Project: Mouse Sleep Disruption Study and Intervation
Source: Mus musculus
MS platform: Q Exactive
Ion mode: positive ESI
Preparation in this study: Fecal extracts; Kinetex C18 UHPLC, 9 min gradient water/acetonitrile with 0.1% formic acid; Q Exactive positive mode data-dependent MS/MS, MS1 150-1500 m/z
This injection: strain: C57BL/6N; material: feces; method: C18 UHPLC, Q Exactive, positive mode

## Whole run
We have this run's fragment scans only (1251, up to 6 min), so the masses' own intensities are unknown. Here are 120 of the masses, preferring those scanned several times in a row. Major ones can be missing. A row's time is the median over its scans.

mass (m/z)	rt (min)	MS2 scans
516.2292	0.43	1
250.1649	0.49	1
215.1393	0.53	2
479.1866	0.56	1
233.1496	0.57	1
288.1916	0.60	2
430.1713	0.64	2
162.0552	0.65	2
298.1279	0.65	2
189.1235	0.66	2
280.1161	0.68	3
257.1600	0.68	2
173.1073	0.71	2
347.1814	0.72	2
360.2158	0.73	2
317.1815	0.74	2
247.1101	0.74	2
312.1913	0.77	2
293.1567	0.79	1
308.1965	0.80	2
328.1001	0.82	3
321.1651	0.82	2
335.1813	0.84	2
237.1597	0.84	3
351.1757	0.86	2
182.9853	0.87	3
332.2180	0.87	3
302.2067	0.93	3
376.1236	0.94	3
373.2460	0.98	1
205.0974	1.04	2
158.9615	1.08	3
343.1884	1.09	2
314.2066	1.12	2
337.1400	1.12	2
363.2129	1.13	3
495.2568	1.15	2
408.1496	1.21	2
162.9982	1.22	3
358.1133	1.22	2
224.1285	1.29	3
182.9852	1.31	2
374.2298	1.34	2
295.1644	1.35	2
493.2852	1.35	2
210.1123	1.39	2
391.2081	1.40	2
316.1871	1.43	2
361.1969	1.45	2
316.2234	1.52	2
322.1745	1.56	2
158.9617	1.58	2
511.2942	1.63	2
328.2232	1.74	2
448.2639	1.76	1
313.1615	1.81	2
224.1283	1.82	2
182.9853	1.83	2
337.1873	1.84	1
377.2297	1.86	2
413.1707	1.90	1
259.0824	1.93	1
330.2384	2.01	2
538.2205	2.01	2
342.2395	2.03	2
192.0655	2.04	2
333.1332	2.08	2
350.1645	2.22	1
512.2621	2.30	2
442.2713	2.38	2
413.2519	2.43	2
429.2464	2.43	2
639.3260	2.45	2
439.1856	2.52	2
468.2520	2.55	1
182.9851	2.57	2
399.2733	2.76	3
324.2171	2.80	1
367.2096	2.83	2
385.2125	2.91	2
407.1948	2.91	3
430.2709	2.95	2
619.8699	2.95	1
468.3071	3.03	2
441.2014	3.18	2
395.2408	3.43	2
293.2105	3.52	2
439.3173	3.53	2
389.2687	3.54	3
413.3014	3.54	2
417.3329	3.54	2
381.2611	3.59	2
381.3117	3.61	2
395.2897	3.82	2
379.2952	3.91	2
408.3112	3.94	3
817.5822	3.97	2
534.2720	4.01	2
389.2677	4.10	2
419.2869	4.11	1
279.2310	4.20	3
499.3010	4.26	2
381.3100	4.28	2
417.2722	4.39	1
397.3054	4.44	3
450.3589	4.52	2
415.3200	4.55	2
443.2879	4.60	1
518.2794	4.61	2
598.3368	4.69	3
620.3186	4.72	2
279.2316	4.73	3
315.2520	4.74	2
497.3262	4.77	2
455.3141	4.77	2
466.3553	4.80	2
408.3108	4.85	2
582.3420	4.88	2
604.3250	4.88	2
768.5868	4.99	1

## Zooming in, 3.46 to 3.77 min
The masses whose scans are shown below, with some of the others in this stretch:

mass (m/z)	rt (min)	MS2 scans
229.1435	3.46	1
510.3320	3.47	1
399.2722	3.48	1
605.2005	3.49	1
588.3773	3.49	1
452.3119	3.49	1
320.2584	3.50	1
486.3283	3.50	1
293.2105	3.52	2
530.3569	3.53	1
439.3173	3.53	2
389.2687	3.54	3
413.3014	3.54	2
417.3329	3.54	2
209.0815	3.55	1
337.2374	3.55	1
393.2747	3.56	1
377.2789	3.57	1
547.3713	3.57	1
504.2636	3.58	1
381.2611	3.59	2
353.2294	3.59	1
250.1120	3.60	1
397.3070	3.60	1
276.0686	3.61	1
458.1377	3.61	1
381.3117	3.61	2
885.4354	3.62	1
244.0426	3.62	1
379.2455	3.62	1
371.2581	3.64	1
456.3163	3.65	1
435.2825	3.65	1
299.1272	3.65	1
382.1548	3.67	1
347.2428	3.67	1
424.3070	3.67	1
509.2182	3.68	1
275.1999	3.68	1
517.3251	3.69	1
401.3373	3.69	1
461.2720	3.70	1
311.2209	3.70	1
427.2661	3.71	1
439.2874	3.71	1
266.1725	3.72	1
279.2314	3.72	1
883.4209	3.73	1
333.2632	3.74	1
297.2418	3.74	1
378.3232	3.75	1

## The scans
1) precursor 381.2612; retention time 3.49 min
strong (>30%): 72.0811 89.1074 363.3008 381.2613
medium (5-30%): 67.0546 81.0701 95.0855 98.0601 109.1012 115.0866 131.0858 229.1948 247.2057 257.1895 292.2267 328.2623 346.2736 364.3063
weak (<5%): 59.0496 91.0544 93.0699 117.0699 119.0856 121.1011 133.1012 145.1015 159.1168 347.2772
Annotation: Ion formula probably C22H37O5+. A better scan would help confirm this. Much of the strong signal is not assigned to this ion.

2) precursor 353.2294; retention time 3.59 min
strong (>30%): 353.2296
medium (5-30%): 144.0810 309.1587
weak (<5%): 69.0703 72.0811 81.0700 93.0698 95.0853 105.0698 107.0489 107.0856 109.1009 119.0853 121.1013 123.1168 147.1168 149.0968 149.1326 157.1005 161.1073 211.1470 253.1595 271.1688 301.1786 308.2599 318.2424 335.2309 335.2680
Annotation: Ion formula probably C18H34NaO5+.

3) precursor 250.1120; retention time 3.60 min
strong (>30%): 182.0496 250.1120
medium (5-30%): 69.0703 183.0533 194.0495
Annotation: Tentatively N-(3-methylbut-2-enyl)-2-methylsulfanyl-7H-purin-6-amine, CSc1nc(NCC=C(C)C)c2[nH]cnc2n1 (C11H15N5S, [M+H]+). (p = 0.62).
Chance of each structure for C11H15N5S [M+H]+:
N-(3-methylbut-2-enyl)-2-methylsulfanyl-7H-purin-6-amine, CSc1nc(NCC=C(C)C)c2[nH]cnc2n1, p=0.62
none of these, p=0.38
Assigned peaks:
69.0703 C5H9+
182.0496 C6H8N5S+ (loss of C5H8)
194.0495 C7H8N5S+ (loss of C4H8)
250.1120 precursor

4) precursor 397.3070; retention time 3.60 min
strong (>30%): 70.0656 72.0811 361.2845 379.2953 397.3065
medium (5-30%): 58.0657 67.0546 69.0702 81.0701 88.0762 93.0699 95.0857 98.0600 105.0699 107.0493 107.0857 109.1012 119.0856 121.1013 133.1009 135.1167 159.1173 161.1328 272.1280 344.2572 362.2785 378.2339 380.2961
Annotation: C22H41N2O4+; most likely C22H40N2O4 as [M+H]+. No structure assigned. (p = 0.78).
Assigned peaks:
58.0657 C3H8N+
67.0546 C5H7+
69.0702 C5H9+
70.0656 C4H8N+
72.0811 C4H10N+
81.0701 C6H9+
88.0762 C4H10NO+
93.0699 C7H9+
95.0857 C7H11+
98.0600 C5H8NO+
105.0699 C8H9+
107.0493 C7H7O+
107.0857 C8H11+
109.1012 C8H13+
119.0856 C9H11+
121.1013 C9H13+
133.1009 C10H13+
135.1167 C10H15+
159.1173 C12H15+
161.1328 C12H17+
344.2572 C22H34NO2+ (loss of 2 H2O + NH3)
361.2845 C22H37N2O2+ (loss of 2 H2O)
379.2953 C22H39N2O3+ (loss of H2O)
397.3065 precursor

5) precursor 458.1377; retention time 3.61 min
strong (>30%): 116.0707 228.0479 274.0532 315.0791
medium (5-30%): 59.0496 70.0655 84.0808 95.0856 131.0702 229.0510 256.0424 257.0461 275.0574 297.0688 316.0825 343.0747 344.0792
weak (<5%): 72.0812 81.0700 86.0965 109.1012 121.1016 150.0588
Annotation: By mass alone: 116.0707 C5H10NO2+, 95.0856 C7H11+, 84.0808 C5H10N+, 70.0655 C4H8N+, 59.0496 C3H7O+. Ranked ion formulas (unconfirmed): C22H24N3O6S+, score 0.29.

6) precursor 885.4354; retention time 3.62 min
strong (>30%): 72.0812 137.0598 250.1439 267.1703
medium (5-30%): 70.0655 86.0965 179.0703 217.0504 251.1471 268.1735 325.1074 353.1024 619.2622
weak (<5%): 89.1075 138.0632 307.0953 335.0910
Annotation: By mass alone: 86.0965 C5H12N+, 72.0812 C4H10N+, 70.0655 C4H8N+.

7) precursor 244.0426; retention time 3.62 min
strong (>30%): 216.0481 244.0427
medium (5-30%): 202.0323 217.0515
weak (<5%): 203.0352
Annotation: C13H10NO2S+; most likely C13H9NO2S as [M+H]+. No structure assigned. (p = 0.72).
Assigned peaks:
202.0323 C11H8NOS+ (loss of C2H2O)
216.0481 C12H10NOS+ (loss of CO)
244.0427 precursor

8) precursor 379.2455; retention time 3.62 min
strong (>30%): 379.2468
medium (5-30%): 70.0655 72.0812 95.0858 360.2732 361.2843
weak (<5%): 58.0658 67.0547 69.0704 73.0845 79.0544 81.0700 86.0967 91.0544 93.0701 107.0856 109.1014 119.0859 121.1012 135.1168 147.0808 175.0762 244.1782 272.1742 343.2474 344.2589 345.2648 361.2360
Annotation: Neutral losses: H2O to 361.2360. By mass alone: 135.1168 C10H15+, 121.1012 C9H13+, 119.0859 C9H11+, 109.1014 C8H13+, 107.0856 C8H11+, 95.0858 C7H11+, 93.0701 C7H9+, 91.0544 C7H7+, 86.0967 C5H12N+, 81.0700 C6H9+, 79.0544 C6H7+, 72.0812 C4H10N+, 70.0655 C4H8N+, 69.0704 C5H9+, 67.0547 C5H7+, 58.0658 C3H8N+. Often a marker: 91.0544 (benzyl or tropylium), 70.0655 (proline immonium); isomers are possible.

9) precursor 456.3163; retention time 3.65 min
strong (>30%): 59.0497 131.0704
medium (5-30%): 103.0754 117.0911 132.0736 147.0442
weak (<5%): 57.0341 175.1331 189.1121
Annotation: C21H46NO9+; most likely C21H42O9 as [M+NH4]+. No structure assigned. A better scan would help confirm this. (p = 0.93).
Chance of each structure for C21H42O9 [M+NH4]+:
CC(O)COC(C)COC(C)COC(C)COC(C)COC(C)COC(C)C(=O)O (in silico), p=0.14
CC(O)COC(C)COC(C)COC(C)COC(C)COC(C)COCCC(=O)O, p=0.04
none of these, p=0.82
Assigned peaks:
59.0497 C3H7O+
103.0754 C5H11O2+
117.0911 C6H13O2+
131.0704 C6H11O3+
147.0442 C9H7O2+

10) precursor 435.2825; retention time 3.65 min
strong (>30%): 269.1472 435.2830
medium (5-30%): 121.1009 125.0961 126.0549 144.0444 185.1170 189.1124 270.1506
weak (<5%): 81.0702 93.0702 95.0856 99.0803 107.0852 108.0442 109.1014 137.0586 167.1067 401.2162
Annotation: Ion formula probably C22H40N2NaO5+. This ion alone may not settle the call. (p = 0.76).
Assigned peaks:
81.0702 C6H9+
99.0803 C6H11O+
108.0442 C6H6NO+
121.1009 C9H13+
125.0961 C8H13O+
126.0549 C6H8NO2+
144.0444 C9H6NO+
185.1170 C10H17O3+
189.1124 C9H17O4+
269.1472 C11H22N2NaO4+
435.2830 precursor

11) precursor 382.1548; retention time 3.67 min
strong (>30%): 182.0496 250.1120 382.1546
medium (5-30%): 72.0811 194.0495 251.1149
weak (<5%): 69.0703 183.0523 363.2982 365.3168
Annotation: [M+H]+ of C16H23N5O4S, probably CSc1nc(NCC=C(C)C)c2ncn(C3OC(CO)C(O)C3O)c2n1. (p = 0.74).
Chance of each structure for C16H23N5O4S [M+H]+:
CSc1nc(NCC=C(C)C)c2ncn(C3OC(CO)C(O)C3O)c2n1, p=0.74
none of these, p=0.26
Assigned peaks:
72.0811 C4H10N+
182.0496 C6H8N5S+
250.1120 C11H16N5S+
382.1546 precursor

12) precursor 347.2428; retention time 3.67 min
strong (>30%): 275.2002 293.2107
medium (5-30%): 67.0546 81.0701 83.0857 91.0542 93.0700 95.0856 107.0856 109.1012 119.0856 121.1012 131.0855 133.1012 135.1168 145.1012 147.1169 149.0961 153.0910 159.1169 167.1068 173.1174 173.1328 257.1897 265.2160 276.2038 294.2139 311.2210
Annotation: C18H35O6+; most likely C18H34O6 as [M+H]+. No structure assigned. (p = 1.00). Class: Fatty Acyls.
Assigned peaks:
67.0546 C5H7+
81.0701 C6H9+
83.0857 C6H11+
91.0542 C7H7+
93.0700 C7H9+
95.0856 C7H11+
107.0856 C8H11+
109.1012 C8H13+
119.0856 C9H11+
121.1012 C9H13+
131.0855 C10H11+
133.1012 C10H13+
135.1168 C10H15+
145.1012 C11H13+
147.1169 C11H15+
149.0961 C10H13O+
153.0910 C9H13O2+
159.1169 C12H15+
167.1068 C10H15O2+
173.1174 C9H17O3+
173.1328 C13H17+
257.1897 C18H25O+
265.2160 C17H29O2+
275.2002 C18H27O2+
293.2107 C18H29O3+ (loss of 3 H2O)
311.2210 C18H31O4+ (loss of 2 H2O)

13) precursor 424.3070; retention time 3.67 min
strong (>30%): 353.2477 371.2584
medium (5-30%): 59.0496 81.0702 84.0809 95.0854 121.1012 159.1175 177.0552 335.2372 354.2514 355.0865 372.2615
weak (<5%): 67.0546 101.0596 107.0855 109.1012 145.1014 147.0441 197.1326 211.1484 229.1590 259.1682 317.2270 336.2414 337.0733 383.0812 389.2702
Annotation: Composition C24H42NO5+; not identified further. (p = 0.97). Class: Steroids and steroid derivatives. A better scan would help confirm this.
Assigned peaks:
59.0496 C3H7O+
81.0702 C6H9+
95.0854 C7H11+
107.0855 C8H11+
121.1012 C9H13+
145.1014 C11H13+
159.1175 C12H15+
177.0552 C10H9O3+
211.1484 C16H19+
335.2372 C24H31O+
353.2477 C24H33O2+
371.2584 C24H35O3+ (loss of 2 H2O + NH3)
389.2702 C24H37O4+ (loss of H2O + NH3)

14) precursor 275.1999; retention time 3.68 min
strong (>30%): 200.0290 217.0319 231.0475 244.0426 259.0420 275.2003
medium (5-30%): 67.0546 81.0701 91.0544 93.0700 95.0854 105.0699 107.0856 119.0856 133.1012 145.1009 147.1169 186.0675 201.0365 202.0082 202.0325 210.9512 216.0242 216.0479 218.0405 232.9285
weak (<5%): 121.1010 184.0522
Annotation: Ion formula probably C18H27O2+. A better scan would help confirm this. Much of the strong signal is not assigned to this ion.

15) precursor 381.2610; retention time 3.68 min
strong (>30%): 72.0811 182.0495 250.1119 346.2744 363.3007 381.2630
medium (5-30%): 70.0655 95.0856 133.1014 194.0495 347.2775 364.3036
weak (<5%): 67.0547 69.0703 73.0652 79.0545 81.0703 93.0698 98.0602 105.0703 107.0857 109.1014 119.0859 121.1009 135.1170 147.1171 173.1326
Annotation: By mass alone: 133.1014 C10H13+, 95.0856 C7H11+, 72.0811 C4H10N+, 70.0655 C4H8N+. Often a marker: 70.0655 (proline immonium); isomers are possible.

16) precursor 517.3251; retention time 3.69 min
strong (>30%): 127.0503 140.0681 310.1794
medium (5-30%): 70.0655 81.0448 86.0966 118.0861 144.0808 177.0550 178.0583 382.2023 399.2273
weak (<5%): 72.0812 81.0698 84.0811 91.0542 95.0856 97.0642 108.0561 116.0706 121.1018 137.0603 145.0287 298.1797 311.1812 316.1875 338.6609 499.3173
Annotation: By mass alone: 144.0808 C10H10N+, 118.0861 C5H12NO2+, 86.0966 C5H12N+, 81.0448 C4H5N2+, 70.0655 C4H8N+. Often a marker: 86.0966 (leucine or isoleucine immonium); isomers are possible.

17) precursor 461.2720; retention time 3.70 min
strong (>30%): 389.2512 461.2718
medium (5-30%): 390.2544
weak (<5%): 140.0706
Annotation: Comes out with scan 9, and together they fit one molecule, C21H42O9, as [M+NH4]+ there and [M+Na]+ here. Tentatively CCCCCCOCCOCCOCCOCCOCCOCCOCCC(=O)O or a related isomer (C21H42O9, [M+Na]+). (p = 0.51). Class: Carboxylic acids and derivatives.
Chance of each structure for C21H42O9 [M+Na]+:
CCCCCCOCCOCCOCCOCCOCCOCCOCCC(=O)O, p=0.38
CC(O)COC(C)COC(C)COC(C)COC(C)COC(C)COCCC(=O)O, p=0.17
CC(O)COC(C)COC(C)COC(C)COC(C)COC(C)COC(C)C(=O)O (in silico), p=0.03
none of these, p=0.42

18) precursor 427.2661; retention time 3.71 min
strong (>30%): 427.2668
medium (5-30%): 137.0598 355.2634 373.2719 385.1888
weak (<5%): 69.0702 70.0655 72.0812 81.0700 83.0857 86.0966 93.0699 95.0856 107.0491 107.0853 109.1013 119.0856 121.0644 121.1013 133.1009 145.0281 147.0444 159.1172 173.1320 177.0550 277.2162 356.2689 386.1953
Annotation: By mass alone: 159.1172 C12H15+, 133.1009 C10H13+, 121.1013 C9H13+, 119.0856 C9H11+, 109.1013 C8H13+, 107.0853 C8H11+, 95.0856 C7H11+, 93.0699 C7H9+, 86.0966 C5H12N+, 83.0857 C6H11+, 81.0700 C6H9+, 72.0812 C4H10N+, 70.0655 C4H8N+, 69.0702 C5H9+. Often a marker: 86.0966 (leucine or isoleucine immonium), 70.0655 (proline immonium); isomers are possible.

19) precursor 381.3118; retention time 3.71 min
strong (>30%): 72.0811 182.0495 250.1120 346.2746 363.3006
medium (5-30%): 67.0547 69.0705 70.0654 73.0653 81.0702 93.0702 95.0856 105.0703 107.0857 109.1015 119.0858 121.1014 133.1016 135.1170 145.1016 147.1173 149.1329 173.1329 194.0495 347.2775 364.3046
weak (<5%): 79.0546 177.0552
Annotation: Ion formula probably C22H41N2O3+. (p = 0.69).
Assigned peaks:
67.0547 C5H7+
69.0705 C5H9+
70.0654 C4H8N+
72.0811 C4H10N+
73.0653 C4H9O+
79.0546 C6H7+
81.0702 C6H9+
93.0702 C7H9+
95.0856 C7H11+
105.0703 C8H9+
107.0857 C8H11+
109.1015 C8H13+
119.0858 C9H11+
121.1014 C9H13+
133.1016 C10H13+
135.1170 C10H15+
145.1016 C11H13+
147.1173 C11H15+
149.1329 C11H17+
173.1329 C13H17+
177.0552 C10H9O3+
346.2746 C22H36NO2+ (loss of H2O + NH3)
363.3006 C22H39N2O2+ (loss of H2O)

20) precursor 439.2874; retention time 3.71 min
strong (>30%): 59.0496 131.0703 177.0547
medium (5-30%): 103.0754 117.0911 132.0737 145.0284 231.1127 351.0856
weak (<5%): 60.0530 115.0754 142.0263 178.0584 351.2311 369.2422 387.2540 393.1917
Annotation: Appears at about the same time as scan 17, and together they fit one molecule, C21H42O9, as [M+Na]+ there and [M+H]+ here. So this ion is probably C21H43O9+.
Chance of each structure for C21H42O9 [M+H]+:
CC(O)COC(C)COC(C)COC(C)COC(C)COC(C)COC(C)C(=O)O (in silico), p=0.15
CC(O)COC(C)COC(C)COC(C)COC(C)COC(C)COCCC(=O)O, p=0.09
none of these, p=0.76
Assigned peaks:
59.0496 C3H7O+
103.0754 C5H11O2+
117.0911 C6H13O2+
131.0703 C6H11O3+
145.0284 C9H5O2+
177.0547 C10H9O3+

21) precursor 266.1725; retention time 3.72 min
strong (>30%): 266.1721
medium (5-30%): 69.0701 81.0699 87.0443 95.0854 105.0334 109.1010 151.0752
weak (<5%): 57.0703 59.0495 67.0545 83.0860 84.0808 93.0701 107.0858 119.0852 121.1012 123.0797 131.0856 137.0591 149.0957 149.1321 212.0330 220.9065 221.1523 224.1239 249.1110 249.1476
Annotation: Neutral losses: NH3 to 249.1476, CH3NO to 221.1523. By mass alone: 109.1010 C8H13+, 95.0854 C7H11+, 87.0443 C4H7O2+, 84.0808 C5H10N+, 83.0860 C6H11+, 81.0699 C6H9+, 69.0701 C5H9+, 67.0545 C5H7+, 59.0495 C3H7O+, 57.0703 C4H9+. Often a marker: 84.0808 (lysine or pipecolate immonium); isomers are possible. Ranked ion formulas (unconfirmed): C13H25NNaO3+, score 0.08.

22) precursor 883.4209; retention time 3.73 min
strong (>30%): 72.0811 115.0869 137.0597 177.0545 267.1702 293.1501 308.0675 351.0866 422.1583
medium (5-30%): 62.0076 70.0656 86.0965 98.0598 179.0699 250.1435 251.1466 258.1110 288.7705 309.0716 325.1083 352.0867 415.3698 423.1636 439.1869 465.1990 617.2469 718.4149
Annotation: By mass alone: 115.0869 C5H11N2O+, 86.0965 C5H12N+, 72.0811 C4H10N+, 70.0656 C4H8N+. Often a marker: 70.0656 (proline immonium); isomers are possible.

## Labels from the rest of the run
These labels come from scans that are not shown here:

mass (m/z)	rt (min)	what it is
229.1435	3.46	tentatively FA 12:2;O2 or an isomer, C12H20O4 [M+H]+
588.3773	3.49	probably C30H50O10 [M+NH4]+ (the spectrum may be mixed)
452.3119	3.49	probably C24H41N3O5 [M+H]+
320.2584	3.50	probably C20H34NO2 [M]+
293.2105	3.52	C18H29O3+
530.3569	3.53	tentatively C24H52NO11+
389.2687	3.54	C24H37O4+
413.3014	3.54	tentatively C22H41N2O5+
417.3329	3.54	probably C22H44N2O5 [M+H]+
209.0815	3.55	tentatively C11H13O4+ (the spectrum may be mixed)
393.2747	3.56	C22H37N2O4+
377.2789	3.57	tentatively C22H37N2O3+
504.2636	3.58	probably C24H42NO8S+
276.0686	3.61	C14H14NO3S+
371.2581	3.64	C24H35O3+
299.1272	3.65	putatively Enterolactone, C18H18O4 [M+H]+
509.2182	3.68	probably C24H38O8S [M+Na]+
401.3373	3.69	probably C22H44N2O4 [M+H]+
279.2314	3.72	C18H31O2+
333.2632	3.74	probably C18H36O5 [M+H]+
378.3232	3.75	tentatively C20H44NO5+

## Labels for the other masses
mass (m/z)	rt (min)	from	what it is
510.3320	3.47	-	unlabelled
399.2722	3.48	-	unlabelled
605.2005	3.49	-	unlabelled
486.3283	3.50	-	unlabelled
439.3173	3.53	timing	probably [M+Na]+ of the molecule that gives 417.3329 (C22H44N2O5)
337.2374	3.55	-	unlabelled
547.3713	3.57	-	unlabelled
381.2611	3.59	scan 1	tentatively C22H37O5+ (the spectrum may be mixed)
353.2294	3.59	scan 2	tentatively C18H34NaO5+
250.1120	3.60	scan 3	tentatively N-(3-methylbut-2-enyl)-2-methylsulfanyl-7H-purin-6-amine, C11H15N5S [M+H]+
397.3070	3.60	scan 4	probably C22H40N2O4 [M+H]+
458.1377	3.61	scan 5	unlabelled
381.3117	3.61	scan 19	tentatively C22H41N2O3+
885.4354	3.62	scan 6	unlabelled
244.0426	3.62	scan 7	probably C13H9NO2S [M+H]+
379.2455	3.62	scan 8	unlabelled
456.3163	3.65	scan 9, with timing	probably [M+NH4]+ of the molecule that gives 461.2720 (tentatively CCCCCCOCCOCCOCCOCCOCCOCCOCCC(=O)O or an isomer), usually a lab contaminant
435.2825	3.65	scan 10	tentatively C22H40N2NaO5+
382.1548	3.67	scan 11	likely CSc1nc(NCC=C(C)C)c2ncn(C3OC(CO)C(O)C3O)c2n1, C16H23N5O4S [M+H]+
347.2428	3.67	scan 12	probably C18H34O6 [M+H]+
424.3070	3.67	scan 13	probably C24H42NO5+
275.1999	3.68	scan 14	tentatively C18H27O2+ (the spectrum may be mixed)
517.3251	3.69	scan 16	unlabelled
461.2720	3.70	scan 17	tentatively CCCCCCOCCOCCOCCOCCOCCOCCOCCC(=O)O or an isomer, C21H42O9 [M+Na]+, usually a lab contaminant
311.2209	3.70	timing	probably [M+H-2H2O]+ of the molecule that gives 347.2428 (C18H34O6)
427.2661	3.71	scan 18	unlabelled
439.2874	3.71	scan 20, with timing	probably [M+H]+ of the molecule that gives 461.2720 (tentatively CCCCCCOCCOCCOCCOCCOCCOCCOCCC(=O)O or an isomer), usually a lab contaminant
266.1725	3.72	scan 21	unlabelled
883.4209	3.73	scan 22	unlabelled
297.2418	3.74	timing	probably [M+H-2H2O]+ of the molecule that gives 333.2632 (C18H36O5)

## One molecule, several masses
- At 3.54 min, 2 masses probably come from one molecule, C22H44N2O5: 417.3329 [M+H]+ and 439.3173 [M+Na]+.
- At 3.67 min, 2 masses probably come from one molecule, C18H34O6: 347.2428 [M+H]+ and 311.2209 [M+H-2H2O]+.
- At 3.70 min, 3 masses probably come from one molecule, tentatively CCCCCCOCCOCCOCCOCCOCCOCCOCCC(=O)O or an isomer (C21H42O9), usually a lab contaminant: 461.2720 [M+Na]+, 439.2874 [M+H]+ and 456.3163 [M+NH4]+.
- At 3.74 min, 2 masses probably come from one molecule, C18H36O5: 333.2632 [M+H]+ and 297.2418 [M+H-2H2O]+.